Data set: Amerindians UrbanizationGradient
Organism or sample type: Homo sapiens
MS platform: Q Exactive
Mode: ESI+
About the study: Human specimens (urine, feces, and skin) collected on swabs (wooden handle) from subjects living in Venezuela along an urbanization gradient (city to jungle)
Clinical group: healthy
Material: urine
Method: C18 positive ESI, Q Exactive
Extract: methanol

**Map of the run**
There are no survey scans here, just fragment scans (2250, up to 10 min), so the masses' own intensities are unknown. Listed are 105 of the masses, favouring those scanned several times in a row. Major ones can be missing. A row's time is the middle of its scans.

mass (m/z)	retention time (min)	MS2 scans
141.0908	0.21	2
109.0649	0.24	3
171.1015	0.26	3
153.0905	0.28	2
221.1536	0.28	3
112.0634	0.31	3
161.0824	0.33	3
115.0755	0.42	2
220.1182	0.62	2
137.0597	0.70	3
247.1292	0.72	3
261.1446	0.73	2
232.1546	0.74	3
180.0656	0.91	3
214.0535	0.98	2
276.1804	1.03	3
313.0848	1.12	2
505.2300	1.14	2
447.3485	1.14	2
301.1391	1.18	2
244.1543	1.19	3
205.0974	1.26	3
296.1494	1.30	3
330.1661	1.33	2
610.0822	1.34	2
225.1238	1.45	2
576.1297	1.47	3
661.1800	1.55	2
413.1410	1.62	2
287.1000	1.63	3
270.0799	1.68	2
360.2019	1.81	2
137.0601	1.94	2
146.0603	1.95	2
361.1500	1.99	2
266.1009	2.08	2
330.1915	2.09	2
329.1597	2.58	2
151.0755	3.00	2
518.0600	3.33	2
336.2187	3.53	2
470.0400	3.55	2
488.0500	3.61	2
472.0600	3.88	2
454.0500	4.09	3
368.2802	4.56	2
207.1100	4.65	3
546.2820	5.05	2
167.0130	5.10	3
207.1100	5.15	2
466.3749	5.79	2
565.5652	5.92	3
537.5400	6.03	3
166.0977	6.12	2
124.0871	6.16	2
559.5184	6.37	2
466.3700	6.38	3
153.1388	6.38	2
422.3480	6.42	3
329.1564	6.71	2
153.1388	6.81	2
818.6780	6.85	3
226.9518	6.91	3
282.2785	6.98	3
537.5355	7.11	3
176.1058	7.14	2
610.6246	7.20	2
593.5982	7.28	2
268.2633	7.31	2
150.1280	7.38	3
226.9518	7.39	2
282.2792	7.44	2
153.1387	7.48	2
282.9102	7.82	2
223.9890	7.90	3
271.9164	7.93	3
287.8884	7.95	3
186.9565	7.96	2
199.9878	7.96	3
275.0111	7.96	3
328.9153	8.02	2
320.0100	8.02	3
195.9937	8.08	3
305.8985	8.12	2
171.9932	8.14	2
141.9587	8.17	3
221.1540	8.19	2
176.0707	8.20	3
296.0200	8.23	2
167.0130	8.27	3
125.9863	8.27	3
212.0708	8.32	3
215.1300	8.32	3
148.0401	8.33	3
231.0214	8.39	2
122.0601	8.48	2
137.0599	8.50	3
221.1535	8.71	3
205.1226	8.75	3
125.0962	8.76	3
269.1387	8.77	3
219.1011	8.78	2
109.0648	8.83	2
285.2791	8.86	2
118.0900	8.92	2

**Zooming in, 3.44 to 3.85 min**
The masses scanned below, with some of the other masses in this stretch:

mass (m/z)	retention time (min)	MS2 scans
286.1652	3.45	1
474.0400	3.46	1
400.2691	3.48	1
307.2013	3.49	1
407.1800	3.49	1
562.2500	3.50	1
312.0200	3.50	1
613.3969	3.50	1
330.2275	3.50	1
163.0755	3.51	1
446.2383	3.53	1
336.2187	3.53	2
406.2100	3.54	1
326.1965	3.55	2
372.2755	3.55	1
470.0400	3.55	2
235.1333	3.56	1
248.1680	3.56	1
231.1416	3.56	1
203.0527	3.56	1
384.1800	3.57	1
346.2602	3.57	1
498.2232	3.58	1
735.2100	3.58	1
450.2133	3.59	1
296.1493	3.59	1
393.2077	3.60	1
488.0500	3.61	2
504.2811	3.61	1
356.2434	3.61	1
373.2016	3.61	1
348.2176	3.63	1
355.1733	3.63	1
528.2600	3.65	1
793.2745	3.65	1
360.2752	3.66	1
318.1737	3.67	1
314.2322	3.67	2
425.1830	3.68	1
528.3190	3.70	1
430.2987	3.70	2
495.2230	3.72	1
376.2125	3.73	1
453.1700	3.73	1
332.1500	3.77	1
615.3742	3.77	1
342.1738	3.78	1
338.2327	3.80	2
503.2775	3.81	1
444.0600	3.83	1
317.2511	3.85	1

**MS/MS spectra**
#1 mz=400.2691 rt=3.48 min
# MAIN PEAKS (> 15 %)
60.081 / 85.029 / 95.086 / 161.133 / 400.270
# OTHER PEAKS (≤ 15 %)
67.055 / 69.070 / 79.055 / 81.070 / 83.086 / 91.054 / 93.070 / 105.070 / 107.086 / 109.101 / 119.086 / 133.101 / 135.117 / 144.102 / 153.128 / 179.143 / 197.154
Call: Level 3: CAR 14:2;O2 | C21H37NO6 | [M+H]+.
Peak formulas, by exact mass:
  m/z 60.081 C3H10N+
  m/z 67.055 C5H7+
  m/z 69.070 C5H9+
  m/z 79.055 C6H7+
  m/z 81.070 C6H9+
  m/z 83.086 C6H11+
  m/z 85.029 C4H5O2+
  m/z 91.054 C7H7+
  m/z 93.070 C7H9+
  m/z 95.086 C7H11+
  m/z 105.070 C8H9+
  m/z 107.086 C8H11+
  m/z 109.101 C8H13+
  m/z 119.086 C9H11+
  m/z 133.101 C10H13+
  m/z 135.117 C10H15+
  m/z 144.102 C7H14NO2+
  m/z 153.128 C10H17O+
  m/z 161.133 C12H17+
  m/z 179.143 C12H19O+
  m/z 197.154 C12H21O2+
  m/z 400.270 C21H38NO6+ (precursor)

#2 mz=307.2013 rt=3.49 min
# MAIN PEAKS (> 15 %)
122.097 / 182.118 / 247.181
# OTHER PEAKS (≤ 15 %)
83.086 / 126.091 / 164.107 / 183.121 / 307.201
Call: Ion formula probably C17H27N2O3+. Estimated probability 0.51.
Peak formulas, by exact mass:
  m/z 83.086 C6H11+
  m/z 122.097 C8H12N+
  m/z 126.091 C7H12NO+
  m/z 164.107 C10H14NO+
  m/z 182.118 C10H16NO2+
  m/z 247.181 C15H23N2O+ loss of C2H4O2
  m/z 307.201 C17H27N2O3+ (precursor)

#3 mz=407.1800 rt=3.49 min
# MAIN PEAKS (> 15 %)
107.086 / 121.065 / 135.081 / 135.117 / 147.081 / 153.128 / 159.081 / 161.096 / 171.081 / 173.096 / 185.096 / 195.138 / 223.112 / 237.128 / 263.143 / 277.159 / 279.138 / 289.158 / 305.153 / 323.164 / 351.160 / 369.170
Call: Fragments with one fitting formula: 135.117 C10H15+, 135.081 C9H11O+, 121.065 C8H9O+, 107.086 C8H11+. No formula scored well. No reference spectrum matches.

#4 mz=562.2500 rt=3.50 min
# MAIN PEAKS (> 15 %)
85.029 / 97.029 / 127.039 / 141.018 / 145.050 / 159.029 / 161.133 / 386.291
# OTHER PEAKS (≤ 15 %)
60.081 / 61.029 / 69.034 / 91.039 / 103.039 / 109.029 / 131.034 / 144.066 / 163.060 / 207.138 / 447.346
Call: Ion C25H40NO13+, likely [M+NH4]+ of C25H36O13; structure open. Estimated probability 0.99. Class: Organooxygen compounds.
Peak formulas, by exact mass:
  m/z 61.029 C2H5O2+
  m/z 69.034 C4H5O+
  m/z 85.029 C4H5O2+
  m/z 91.039 C3H7O3+
  m/z 97.029 C5H5O2+
  m/z 103.039 C4H7O3+
  m/z 109.029 C6H5O2+
  m/z 127.039 C6H7O3+
  m/z 131.034 C5H7O4+
  m/z 141.018 C6H5O4+
  m/z 145.050 C6H9O4+
  m/z 159.029 C6H7O5+
  m/z 161.133 C12H17+
  m/z 163.060 C6H11O5+
  m/z 207.138 C13H19O2+

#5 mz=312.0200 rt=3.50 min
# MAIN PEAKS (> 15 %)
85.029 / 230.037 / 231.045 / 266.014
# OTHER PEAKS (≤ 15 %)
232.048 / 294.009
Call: Ion C14H12Cl2NO3+, likely [M+H]+ of C14H11Cl2NO3; structure open. Estimated probability 0.99. Class: Benzene and substituted derivatives.
Peak formulas, by exact mass:
  m/z 85.029 C4H5O2+
  m/z 230.037 C13H9ClNO+ loss of CH3ClO2
  m/z 231.045 C13H10ClNO+•
  m/z 266.014 C13H10Cl2NO+ loss of CH2O2
  m/z 294.009 C14H10Cl2NO2+ loss of H2O

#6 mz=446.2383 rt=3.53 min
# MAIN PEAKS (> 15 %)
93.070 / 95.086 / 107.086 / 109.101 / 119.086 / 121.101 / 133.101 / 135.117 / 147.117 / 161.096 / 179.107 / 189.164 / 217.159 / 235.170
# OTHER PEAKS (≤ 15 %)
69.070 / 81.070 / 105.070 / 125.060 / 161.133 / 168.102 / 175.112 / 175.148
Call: Ion C21H36NO9+, likely [M+NH4]+ of C21H32O9; structure open. Estimated probability 0.97. Class: Prenol lipids.
Peak formulas, by exact mass:
  m/z 69.070 C5H9+
  m/z 81.070 C6H9+
  m/z 93.070 C7H9+
  m/z 95.086 C7H11+
  m/z 105.070 C8H9+
  m/z 107.086 C8H11+
  m/z 109.101 C8H13+
  m/z 119.086 C9H11+
  m/z 121.101 C9H13+
  m/z 125.060 C7H9O2+
  m/z 133.101 C10H13+
  m/z 135.117 C10H15+
  m/z 147.117 C11H15+
  m/z 161.096 C11H13O+
  m/z 161.133 C12H17+
  m/z 168.102 C9H14NO2+
  m/z 175.112 C12H15O+
  m/z 175.148 C13H19+
  m/z 179.107 C11H15O2+
  m/z 189.164 C14H21+
  m/z 217.159 C15H21O+
  m/z 235.170 C15H23O2+

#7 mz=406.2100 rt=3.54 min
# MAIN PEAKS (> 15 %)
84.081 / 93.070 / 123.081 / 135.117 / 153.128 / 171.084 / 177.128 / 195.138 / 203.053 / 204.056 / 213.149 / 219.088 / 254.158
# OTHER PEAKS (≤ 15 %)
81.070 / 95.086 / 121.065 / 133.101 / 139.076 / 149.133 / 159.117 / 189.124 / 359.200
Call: Composition C18H32NO9+; not identified further. Estimated probability 1.00.
Peak formulas, by exact mass:
  m/z 81.070 C6H9+
  m/z 93.070 C7H9+
  m/z 95.086 C7H11+
  m/z 121.065 C8H9O+
  m/z 123.081 C8H11O+
  m/z 133.101 C10H13+
  m/z 135.117 C10H15+
  m/z 139.076 C8H11O2+
  m/z 149.133 C11H17+
  m/z 153.128 C10H17O+
  m/z 159.117 C12H15+
  m/z 177.128 C12H17O+
  m/z 195.138 C12H19O2+
  m/z 213.149 C12H21O3+
  m/z 219.088 C9H15O6+

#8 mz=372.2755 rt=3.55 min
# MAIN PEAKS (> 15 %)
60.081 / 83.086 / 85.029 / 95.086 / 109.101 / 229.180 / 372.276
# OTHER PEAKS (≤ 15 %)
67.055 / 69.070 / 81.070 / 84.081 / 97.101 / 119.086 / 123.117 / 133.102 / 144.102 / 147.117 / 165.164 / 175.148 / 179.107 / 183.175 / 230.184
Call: Level 3: CAR 13:1;O | C20H37NO5 | [M+H]+. Only the carbons, unsaturation and extra oxygens of the chain are known.
Peak formulas, by exact mass:
  m/z 60.081 C3H10N+
  m/z 67.055 C5H7+
  m/z 69.070 C5H9+
  m/z 81.070 C6H9+
  m/z 83.086 C6H11+
  m/z 84.081 C5H10N+
  m/z 85.029 C4H5O2+
  m/z 95.086 C7H11+
  m/z 97.101 C7H13+
  m/z 109.101 C8H13+
  m/z 119.086 C9H11+
  m/z 123.117 C9H15+
  m/z 133.102 C10H13+
  m/z 144.102 C7H14NO2+
  m/z 147.117 C11H15+
  m/z 165.164 C12H21+
  m/z 175.148 C13H19+
  m/z 179.107 C11H15O2+
  m/z 183.175 C12H23O+
  m/z 229.180 C13H25O3+
  m/z 372.276 C20H38NO5+ (precursor)

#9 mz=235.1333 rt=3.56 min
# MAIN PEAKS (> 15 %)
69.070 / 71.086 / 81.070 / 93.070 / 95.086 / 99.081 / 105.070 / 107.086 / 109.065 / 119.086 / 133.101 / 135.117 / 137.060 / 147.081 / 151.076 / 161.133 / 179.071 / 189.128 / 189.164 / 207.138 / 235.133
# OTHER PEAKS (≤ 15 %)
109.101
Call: Composition C14H19O3+; not identified further. Estimated probability 1.00.
Peak formulas, by exact mass:
  m/z 69.070 C5H9+
  m/z 71.086 C5H11+
  m/z 81.070 C6H9+
  m/z 93.070 C7H9+
  m/z 95.086 C7H11+
  m/z 99.081 C6H11O+
  m/z 105.070 C8H9+
  m/z 107.086 C8H11+
  m/z 109.065 C7H9O+
  m/z 109.101 C8H13+
  m/z 119.086 C9H11+
  m/z 133.101 C10H13+
  m/z 135.117 C10H15+
  m/z 137.060 C8H9O2+ loss of C6H10O
  m/z 147.081 C10H11O+ loss of C4H8O2
  m/z 151.076 C9H11O2+ loss of C5H8O
  m/z 161.133 C12H17+ loss of C2H2O3
  m/z 179.071 C10H11O3+ loss of C4H8
  m/z 189.128 C13H17O+ loss of CH2O2
  m/z 207.138 C13H19O2+ loss of CO
  m/z 235.133 C14H19O3+ (precursor)

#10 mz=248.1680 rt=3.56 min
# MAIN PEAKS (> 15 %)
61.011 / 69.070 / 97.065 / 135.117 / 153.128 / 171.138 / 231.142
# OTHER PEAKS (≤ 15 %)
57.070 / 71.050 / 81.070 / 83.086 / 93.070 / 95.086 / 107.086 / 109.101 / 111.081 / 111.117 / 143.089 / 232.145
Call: Composition C12H26NO2S+; not identified further. Estimated probability 0.98.
Peak formulas, by exact mass:
  m/z 57.070 C4H9+
  m/z 61.011 C2H5S+
  m/z 69.070 C5H9+
  m/z 71.050 C4H7O+
  m/z 81.070 C6H9+
  m/z 83.086 C6H11+
  m/z 93.070 C7H9+
  m/z 95.086 C7H11+
  m/z 97.065 C6H9O+
  m/z 107.086 C8H11+
  m/z 109.101 C8H13+
  m/z 111.081 C7H11O+
  m/z 111.117 C8H15+
  m/z 135.117 C10H15+
  m/z 143.089 C8H15S+
  m/z 153.128 C10H17O+
  m/z 171.138 C10H19O2+ loss of C2H7NS
  m/z 231.142 C12H23O2S+ loss of NH3

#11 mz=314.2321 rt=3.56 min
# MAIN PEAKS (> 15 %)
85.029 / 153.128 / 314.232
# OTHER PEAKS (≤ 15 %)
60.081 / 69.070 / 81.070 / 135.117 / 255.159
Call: Lipid: CAR 10:1 (C17H31NO4, [M+H]+).
Peak formulas, by exact mass:
  m/z 60.081 C3H10N+
  m/z 69.070 C5H9+
  m/z 81.070 C6H9+
  m/z 85.029 C4H5O2+
  m/z 135.117 C10H15+
  m/z 153.128 C10H17O+
  m/z 255.159 C14H23O4+ loss of C3H9N
  m/z 314.232 C17H32NO4+ (precursor)

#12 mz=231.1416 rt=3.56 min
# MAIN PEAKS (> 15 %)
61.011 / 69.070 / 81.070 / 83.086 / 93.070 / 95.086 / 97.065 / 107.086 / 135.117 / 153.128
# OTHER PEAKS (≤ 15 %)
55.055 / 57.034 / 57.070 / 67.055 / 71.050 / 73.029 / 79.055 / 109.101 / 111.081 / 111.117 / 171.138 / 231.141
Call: Composition C12H23O2S+; not identified further. Estimated probability 0.99.
Peak formulas, by exact mass:
  m/z 55.055 C4H7+
  m/z 57.034 C3H5O+
  m/z 57.070 C4H9+
  m/z 61.011 C2H5S+
  m/z 67.055 C5H7+
  m/z 69.070 C5H9+
  m/z 71.050 C4H7O+
  m/z 73.029 C3H5O2+
  m/z 79.055 C6H7+
  m/z 81.070 C6H9+
  m/z 83.086 C6H11+
  m/z 93.070 C7H9+
  m/z 95.086 C7H11+
  m/z 97.065 C6H9O+
  m/z 107.086 C8H11+
  m/z 109.101 C8H13+
  m/z 111.081 C7H11O+
  m/z 111.117 C8H15+
  m/z 135.117 C10H15+
  m/z 153.128 C10H17O+ loss of C2H6OS
  m/z 171.138 C10H19O2+ loss of C2H4S
  m/z 231.141 C12H23O2S+ (precursor)

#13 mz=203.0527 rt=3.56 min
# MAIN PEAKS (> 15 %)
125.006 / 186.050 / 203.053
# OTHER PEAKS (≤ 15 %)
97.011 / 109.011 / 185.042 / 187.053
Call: C12H10OS, seen as [M+H]+. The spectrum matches Diphenylsulfoxide, c1ccc(S(=O)c2ccccc2)cc1 (MSI level 2). (Benzenoids / Benzene and substituted derivatives).
Peak formulas, by exact mass:
  m/z 97.011 C5H5S+
  m/z 109.011 C6H5S+ loss of C6H6O
  m/z 125.006 C6H5OS+ from *S(=O)c1ccccc1
  m/z 185.042 C12H9S+ loss of H2O
  m/z 186.050 C12H10S+•
  m/z 203.053 C12H11OS+ (precursor)

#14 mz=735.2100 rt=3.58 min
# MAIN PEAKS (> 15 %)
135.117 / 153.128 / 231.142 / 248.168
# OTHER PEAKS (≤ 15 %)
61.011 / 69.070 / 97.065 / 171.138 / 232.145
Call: Fragments with one fitting formula: 171.138 C10H19O2+, 153.128 C10H17O+, 135.117 C10H15+. No formula scored well. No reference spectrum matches.

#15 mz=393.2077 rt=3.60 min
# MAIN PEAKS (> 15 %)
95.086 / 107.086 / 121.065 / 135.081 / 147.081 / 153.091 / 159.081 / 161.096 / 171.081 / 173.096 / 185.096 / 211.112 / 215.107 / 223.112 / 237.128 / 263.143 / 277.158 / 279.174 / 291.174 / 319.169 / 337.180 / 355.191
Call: Putatively Dexamethasone (C22H29FO5, [M+H]+): CC1CC2C3CCC4=CC(=O)C=CC4(C)C3(F)C(O)CC2(C)C1(O)C(=O)CO The spectrum does not separate it from CC1CC2C3CC=C4CC(=O)C=CC4(C)C3(F)C(O)CC2(C)C1(O)C(=O)CO. Belongs to Lipids and lipid-like molecules > Steroids and steroid derivatives.
Peak formulas, by exact mass:
  m/z 95.086 C7H11+
  m/z 107.086 C8H11+
  m/z 121.065 C8H9O+
  m/z 135.081 C9H11O+
  m/z 147.081 C10H11O+
  m/z 153.091 C9H13O2+
  m/z 159.081 C11H11O+
  m/z 161.096 C11H13O+
  m/z 171.081 C12H11O+
  m/z 173.096 C12H13O+
  m/z 185.096 C13H13O+
  m/z 211.112 C15H15O+
  m/z 223.112 C13H16FO2+
  m/z 237.128 C14H18FO2+
  m/z 263.143 C19H19O+
  m/z 277.158 C20H21O+
  m/z 279.174 C20H23O+
  m/z 291.174 C21H23O+

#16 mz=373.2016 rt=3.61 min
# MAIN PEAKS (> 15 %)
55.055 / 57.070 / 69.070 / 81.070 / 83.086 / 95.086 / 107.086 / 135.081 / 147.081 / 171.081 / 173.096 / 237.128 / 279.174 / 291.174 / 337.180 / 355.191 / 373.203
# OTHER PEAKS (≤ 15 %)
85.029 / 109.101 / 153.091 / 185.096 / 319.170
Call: Composition C22H29O5+; not identified further. Estimated probability 1.00.
Peak formulas, by exact mass:
  m/z 55.055 C4H7+
  m/z 57.070 C4H9+
  m/z 69.070 C5H9+
  m/z 81.070 C6H9+
  m/z 83.086 C6H11+
  m/z 85.029 C4H5O2+
  m/z 95.086 C7H11+
  m/z 107.086 C8H11+
  m/z 109.101 C8H13+
  m/z 135.081 C9H11O+
  m/z 147.081 C10H11O+
  m/z 153.091 C9H13O2+
  m/z 171.081 C12H11O+
  m/z 173.096 C12H13O+
  m/z 185.096 C13H13O+
  m/z 237.128 C17H17O+
  m/z 279.174 C20H23O+ loss of C2H6O4
  m/z 291.174 C21H23O+
  m/z 319.170 C22H23O2+ loss of 3 H2O
  m/z 337.180 C22H25O3+ loss of 2 H2O
  m/z 355.191 C22H27O4+ loss of H2O
  m/z 373.203 C22H29O5+ (precursor)

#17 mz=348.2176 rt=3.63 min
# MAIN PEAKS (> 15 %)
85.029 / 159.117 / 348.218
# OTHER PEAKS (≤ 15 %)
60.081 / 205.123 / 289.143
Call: Composition C20H30NO4+; not identified further. Estimated probability 1.00. Class: Fatty Acyls.
Peak formulas, by exact mass:
  m/z 60.081 C3H10N+
  m/z 85.029 C4H5O2+
  m/z 159.117 C12H15+
  m/z 205.123 C13H17O2+
  m/z 289.143 C17H21O4+ loss of C3H9N
  m/z 348.218 C20H30NO4+ (precursor)

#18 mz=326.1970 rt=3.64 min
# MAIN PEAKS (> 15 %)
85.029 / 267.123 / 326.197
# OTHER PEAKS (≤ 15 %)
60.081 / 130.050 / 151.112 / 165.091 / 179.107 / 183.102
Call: acylcarnitine; CAR 10:3;O; C17H27NO5; [M+H]+.
Peak formulas, by exact mass:
  m/z 60.081 C3H10N+
  m/z 85.029 C4H5O2+
  m/z 130.050 C5H8NO3+
  m/z 151.112 C10H15O+
  m/z 165.091 C10H13O2+
  m/z 179.107 C11H15O2+
  m/z 183.102 C10H15O3+
  m/z 267.123 C14H19O5+ loss of C3H9N
  m/z 326.197 C17H28NO5+ (precursor)

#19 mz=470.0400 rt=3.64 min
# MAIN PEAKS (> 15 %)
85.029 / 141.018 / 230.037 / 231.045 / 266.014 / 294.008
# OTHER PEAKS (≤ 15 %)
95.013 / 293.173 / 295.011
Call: Composition C20H18Cl2NO8+; not identified further. Estimated probability 0.97. Class: Organooxygen compounds.
Peak formulas, by exact mass:
  m/z 85.029 C4H5O2+
  m/z 95.013 C5H3O2+
  m/z 141.018 C6H5O4+
  m/z 230.037 C13H9ClNO+
  m/z 266.014 C13H10Cl2NO+
  m/z 294.008 C14H10Cl2NO2+

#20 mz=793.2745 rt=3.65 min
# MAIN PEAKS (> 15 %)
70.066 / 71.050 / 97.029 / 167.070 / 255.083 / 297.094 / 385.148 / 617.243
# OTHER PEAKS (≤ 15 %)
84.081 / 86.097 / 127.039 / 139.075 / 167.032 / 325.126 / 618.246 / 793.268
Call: Losses from the precursor: C6H8O6 to 617.243. Fragments with one fitting formula: 127.039 C6H7O3+, 97.029 C5H5O2+, 86.097 C5H12N+, 84.081 C5H10N+, 71.050 C4H7O+, 70.066 C4H8N+. Often a marker: 70.066 (proline immonium); isomers are possible. No formula scored well. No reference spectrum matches.

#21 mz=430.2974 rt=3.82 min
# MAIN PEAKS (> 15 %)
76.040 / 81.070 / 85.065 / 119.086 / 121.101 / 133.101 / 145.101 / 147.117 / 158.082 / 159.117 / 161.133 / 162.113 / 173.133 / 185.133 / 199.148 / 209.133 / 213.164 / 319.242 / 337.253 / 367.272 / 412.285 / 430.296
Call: Composition C26H40NO4+; not identified further. Estimated probability 1.00. Class: Steroids and steroid derivatives.
Peak formulas, by exact mass:
  m/z 76.040 C2H6NO2+
  m/z 81.070 C6H9+
  m/z 85.065 C5H9O+
  m/z 119.086 C9H11+
  m/z 121.101 C9H13+
  m/z 133.101 C10H13+
  m/z 145.101 C11H13+
  m/z 147.117 C11H15+
  m/z 158.082 C7H12NO3+
  m/z 159.117 C12H15+
  m/z 161.133 C12H17+
  m/z 162.113 C7H16NO3+
  m/z 173.133 C13H17+
  m/z 185.133 C14H17+
  m/z 199.148 C15H19+
  m/z 209.133 C16H17+
  m/z 213.164 C16H21+
  m/z 319.242 C24H31+
  m/z 337.253 C24H33O+ loss of C2H7NO3
  m/z 367.272 C21H37NO4+•
  m/z 412.285 C26H38NO3+ loss of H2O
  m/z 430.296 C26H40NO4+ (precursor)

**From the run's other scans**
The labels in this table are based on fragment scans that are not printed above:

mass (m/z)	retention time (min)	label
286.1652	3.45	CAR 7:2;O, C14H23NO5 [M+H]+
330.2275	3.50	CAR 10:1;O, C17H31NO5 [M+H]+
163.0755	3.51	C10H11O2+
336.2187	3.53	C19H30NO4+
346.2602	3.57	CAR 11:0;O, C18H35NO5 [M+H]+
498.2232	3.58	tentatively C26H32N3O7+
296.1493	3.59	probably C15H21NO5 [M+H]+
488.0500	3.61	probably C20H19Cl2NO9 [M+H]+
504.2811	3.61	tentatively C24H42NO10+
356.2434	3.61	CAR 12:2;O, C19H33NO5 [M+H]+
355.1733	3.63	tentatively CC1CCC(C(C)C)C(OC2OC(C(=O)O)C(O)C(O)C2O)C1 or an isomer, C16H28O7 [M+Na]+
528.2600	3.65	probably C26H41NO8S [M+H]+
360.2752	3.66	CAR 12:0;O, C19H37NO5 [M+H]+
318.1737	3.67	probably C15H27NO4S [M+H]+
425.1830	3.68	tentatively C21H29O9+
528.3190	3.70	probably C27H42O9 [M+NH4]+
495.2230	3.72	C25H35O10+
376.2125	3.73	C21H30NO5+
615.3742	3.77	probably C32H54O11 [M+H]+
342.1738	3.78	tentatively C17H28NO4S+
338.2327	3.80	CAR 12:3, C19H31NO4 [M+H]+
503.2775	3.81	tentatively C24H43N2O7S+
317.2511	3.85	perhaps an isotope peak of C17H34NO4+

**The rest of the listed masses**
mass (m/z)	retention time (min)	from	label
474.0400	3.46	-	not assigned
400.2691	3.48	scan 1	CAR 14:2;O2, C21H37NO6 [M+H]+
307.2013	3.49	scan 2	tentatively C17H27N2O3+
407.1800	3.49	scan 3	not assigned
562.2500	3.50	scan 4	probably C25H36O13 [M+NH4]+
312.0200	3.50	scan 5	probably C14H11Cl2NO3 [M+H]+
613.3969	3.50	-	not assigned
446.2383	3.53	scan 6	probably C21H32O9 [M+NH4]+
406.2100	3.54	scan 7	C18H32NO9+
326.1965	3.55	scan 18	CAR 10:3;O, C17H27NO5 [M+H]+
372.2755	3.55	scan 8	CAR 13:1;O, C20H37NO5 [M+H]+
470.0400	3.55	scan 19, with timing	probably [M+H-H2O]+ of the molecule that gives 488.0500 (C20H19Cl2NO9)
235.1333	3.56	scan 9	C14H19O3+
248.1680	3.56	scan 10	C12H26NO2S+
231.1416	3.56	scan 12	C12H23O2S+
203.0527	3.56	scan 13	putatively Diphenylsulfoxide, C12H10OS [M+H]+, usually a lab contaminant
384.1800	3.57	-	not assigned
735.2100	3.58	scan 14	not assigned
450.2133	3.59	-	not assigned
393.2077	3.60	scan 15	putatively Dexamethasone or an isomer, C22H29FO5 [M+H]+
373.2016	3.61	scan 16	C22H29O5+
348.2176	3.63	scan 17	C20H30NO4+
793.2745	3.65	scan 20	not assigned
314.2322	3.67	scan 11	CAR 10:1, C17H31NO4 [M+H]+
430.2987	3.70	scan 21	C26H40NO4+
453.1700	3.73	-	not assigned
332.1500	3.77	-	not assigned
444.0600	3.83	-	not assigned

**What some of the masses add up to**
- At 3.61 min, 2 masses probably come from one molecule, C20H19Cl2NO9: 488.0500 [M+H]+ and 470.0400 [M+H-H2O]+.